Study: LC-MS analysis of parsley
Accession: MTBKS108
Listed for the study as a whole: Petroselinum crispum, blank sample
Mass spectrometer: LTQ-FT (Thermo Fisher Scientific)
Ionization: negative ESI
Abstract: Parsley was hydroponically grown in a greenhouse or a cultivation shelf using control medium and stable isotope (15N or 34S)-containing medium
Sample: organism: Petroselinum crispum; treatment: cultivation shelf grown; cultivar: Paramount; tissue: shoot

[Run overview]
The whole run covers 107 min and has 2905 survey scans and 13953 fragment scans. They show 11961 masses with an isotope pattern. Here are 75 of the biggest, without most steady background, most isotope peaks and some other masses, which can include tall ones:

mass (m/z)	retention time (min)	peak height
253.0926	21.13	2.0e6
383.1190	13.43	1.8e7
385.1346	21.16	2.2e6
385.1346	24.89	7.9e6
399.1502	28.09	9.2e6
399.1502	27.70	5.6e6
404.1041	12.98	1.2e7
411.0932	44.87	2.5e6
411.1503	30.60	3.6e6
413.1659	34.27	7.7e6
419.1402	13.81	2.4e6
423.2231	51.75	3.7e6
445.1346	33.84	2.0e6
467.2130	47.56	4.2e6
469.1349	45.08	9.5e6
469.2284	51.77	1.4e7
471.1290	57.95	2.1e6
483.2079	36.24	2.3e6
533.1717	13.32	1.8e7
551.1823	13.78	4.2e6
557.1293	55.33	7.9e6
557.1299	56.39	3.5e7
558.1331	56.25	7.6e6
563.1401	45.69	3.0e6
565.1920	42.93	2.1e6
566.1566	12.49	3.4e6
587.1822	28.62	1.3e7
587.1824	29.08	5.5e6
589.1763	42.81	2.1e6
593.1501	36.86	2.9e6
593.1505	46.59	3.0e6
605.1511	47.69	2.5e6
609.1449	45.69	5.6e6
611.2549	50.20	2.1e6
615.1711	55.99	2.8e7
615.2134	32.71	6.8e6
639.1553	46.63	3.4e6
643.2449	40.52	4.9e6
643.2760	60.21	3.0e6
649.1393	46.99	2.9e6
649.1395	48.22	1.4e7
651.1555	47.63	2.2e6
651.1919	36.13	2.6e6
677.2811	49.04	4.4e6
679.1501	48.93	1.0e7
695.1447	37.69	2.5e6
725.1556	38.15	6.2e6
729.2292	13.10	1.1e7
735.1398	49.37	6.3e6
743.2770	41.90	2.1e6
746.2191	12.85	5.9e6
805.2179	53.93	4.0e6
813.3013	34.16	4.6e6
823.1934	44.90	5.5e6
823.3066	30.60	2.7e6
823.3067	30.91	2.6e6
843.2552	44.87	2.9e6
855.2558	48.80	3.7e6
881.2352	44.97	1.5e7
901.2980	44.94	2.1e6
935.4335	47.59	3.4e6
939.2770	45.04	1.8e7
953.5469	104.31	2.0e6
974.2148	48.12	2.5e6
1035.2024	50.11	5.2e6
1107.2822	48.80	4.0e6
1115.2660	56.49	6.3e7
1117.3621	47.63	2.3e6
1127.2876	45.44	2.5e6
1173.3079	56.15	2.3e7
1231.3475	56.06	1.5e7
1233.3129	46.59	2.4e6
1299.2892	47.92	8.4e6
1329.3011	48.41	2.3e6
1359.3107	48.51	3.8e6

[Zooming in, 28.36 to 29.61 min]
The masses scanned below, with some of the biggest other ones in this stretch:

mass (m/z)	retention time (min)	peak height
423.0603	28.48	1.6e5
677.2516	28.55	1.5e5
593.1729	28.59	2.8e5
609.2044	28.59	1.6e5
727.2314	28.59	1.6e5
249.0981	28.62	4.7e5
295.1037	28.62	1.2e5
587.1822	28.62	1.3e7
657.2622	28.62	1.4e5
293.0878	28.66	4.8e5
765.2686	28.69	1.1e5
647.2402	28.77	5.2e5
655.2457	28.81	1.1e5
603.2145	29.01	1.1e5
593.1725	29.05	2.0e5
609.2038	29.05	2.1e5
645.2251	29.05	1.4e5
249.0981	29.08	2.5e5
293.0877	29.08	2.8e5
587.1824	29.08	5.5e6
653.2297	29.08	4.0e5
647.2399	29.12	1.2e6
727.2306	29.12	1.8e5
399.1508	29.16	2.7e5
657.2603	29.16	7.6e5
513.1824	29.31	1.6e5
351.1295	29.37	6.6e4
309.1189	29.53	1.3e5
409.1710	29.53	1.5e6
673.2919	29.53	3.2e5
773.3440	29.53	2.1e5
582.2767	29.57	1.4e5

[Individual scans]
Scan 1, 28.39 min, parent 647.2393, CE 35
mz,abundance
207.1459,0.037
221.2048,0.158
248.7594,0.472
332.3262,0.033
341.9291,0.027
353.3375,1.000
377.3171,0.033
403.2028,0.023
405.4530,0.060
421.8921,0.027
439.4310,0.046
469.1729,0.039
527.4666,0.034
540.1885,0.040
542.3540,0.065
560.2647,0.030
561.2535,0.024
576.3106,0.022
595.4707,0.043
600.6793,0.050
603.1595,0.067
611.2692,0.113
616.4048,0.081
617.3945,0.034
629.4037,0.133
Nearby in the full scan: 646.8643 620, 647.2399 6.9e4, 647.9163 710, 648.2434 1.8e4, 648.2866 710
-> Ion formula probably C25H43O19-. Much of the strong signal is not assigned to this ion.

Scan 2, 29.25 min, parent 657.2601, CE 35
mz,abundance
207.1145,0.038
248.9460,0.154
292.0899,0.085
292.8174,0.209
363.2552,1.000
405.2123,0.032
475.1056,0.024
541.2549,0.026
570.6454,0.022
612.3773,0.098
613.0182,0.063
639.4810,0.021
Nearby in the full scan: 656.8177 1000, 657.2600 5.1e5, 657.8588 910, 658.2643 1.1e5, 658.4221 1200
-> Tentative formulas, best first: C32H41N4O9S- 0.11.

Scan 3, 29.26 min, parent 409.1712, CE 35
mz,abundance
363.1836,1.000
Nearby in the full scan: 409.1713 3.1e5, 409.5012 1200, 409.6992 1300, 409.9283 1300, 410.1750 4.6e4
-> Ion formula probably C17H29O11-. This scan alone may not settle the call. Much of the strong signal is not assigned to this ion.

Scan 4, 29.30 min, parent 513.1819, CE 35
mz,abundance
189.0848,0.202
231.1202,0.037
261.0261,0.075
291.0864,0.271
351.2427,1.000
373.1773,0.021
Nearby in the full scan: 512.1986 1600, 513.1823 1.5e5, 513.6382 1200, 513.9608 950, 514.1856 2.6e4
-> The ion is C20H33O15-. This scan alone may not settle the call. Much of the strong signal is not assigned to this ion.

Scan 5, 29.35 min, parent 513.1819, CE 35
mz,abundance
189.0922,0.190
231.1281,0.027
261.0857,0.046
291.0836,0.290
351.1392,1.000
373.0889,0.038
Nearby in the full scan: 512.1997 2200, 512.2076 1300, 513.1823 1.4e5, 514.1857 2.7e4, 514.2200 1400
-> The ion is C20H33O15-. This scan alone may not settle the call. Much of the strong signal is not assigned to this ion.

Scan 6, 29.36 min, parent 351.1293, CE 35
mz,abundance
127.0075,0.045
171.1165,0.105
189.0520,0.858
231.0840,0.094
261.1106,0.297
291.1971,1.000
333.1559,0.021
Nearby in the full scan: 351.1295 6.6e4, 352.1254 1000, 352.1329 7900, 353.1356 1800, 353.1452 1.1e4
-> Ion formula probably C14H23O10-. This scan alone may not settle the call. Much of the strong signal is not assigned to this ion.

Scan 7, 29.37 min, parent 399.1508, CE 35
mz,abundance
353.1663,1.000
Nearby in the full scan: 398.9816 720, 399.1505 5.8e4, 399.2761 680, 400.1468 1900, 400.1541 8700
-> The ion is C15H27O12-. This scan alone may not settle the call. Much of the strong signal is not assigned to this ion.

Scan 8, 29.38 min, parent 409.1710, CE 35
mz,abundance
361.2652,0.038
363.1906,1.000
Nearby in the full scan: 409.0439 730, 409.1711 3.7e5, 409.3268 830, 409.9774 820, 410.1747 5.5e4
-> The ion is C17H29O11-. This scan alone may not settle the call. Much of the strong signal is not assigned to this ion.

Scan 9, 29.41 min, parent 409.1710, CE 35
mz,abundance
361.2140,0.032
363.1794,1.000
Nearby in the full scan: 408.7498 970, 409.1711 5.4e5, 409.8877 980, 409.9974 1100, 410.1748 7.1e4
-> The ion is C17H29O11-. This scan alone may not settle the call. Much of the strong signal is not assigned to this ion.

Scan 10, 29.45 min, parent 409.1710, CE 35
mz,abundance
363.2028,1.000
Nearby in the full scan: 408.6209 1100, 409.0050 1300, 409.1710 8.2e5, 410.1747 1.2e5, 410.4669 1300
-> The ion is C17H29O11-. This scan alone may not settle the call. Much of the strong signal is not assigned to this ion.

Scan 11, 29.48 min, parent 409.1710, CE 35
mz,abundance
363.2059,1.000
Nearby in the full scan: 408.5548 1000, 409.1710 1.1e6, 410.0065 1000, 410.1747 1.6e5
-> The ion is C17H29O11-. This scan alone may not settle the call. Much of the strong signal is not assigned to this ion.

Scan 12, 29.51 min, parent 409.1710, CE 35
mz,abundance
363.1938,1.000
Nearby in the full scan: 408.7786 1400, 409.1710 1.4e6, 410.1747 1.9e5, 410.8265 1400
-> Ion formula probably C17H29O11-. This scan alone may not settle the call. Much of the strong signal is not assigned to this ion.

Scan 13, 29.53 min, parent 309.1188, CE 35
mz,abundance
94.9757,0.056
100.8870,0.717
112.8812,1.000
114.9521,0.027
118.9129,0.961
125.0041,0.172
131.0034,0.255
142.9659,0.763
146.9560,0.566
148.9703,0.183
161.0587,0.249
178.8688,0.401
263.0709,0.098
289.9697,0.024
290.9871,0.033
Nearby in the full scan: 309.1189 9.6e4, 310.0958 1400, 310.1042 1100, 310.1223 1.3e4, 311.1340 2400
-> The ion is C12H21O9-. This scan alone may not settle the call. Much of the strong signal is not assigned to this ion.

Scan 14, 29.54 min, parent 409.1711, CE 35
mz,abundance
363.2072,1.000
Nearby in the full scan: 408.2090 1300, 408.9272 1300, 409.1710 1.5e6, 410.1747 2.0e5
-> Ion formula probably C17H29O11-. This scan alone may not settle the call. Much of the strong signal is not assigned to this ion.

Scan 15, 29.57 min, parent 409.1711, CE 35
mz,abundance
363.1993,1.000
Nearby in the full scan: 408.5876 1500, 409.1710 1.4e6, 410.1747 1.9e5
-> Ion formula probably C17H29O11-. This scan alone may not settle the call. Much of the strong signal is not assigned to this ion.

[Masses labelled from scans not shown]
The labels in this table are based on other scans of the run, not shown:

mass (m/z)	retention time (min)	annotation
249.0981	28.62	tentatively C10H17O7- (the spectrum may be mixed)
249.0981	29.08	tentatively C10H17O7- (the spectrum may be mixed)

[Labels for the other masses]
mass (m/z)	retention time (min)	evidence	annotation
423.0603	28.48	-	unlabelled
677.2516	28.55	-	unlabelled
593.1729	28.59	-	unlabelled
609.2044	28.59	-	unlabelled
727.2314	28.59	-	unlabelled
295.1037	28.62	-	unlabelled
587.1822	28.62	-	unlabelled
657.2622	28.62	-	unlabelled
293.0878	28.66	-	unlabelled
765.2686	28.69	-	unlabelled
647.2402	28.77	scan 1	tentatively C25H43O19- (the spectrum may be mixed)
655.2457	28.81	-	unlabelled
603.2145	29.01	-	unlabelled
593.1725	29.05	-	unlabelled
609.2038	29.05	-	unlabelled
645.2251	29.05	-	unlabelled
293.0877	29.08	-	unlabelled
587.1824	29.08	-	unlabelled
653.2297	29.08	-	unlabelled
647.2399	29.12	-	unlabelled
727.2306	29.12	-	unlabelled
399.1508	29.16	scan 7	probably C15H27O12- (the spectrum may be mixed)
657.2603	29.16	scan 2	unlabelled
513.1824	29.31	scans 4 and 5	probably C20H33O15- (the spectrum may be mixed)
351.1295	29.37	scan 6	tentatively C14H23O10- (the spectrum may be mixed)
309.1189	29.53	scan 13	probably C12H21O9- (the spectrum may be mixed)
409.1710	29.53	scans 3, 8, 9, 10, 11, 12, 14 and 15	tentatively C17H29O11- (the spectrum may be mixed)
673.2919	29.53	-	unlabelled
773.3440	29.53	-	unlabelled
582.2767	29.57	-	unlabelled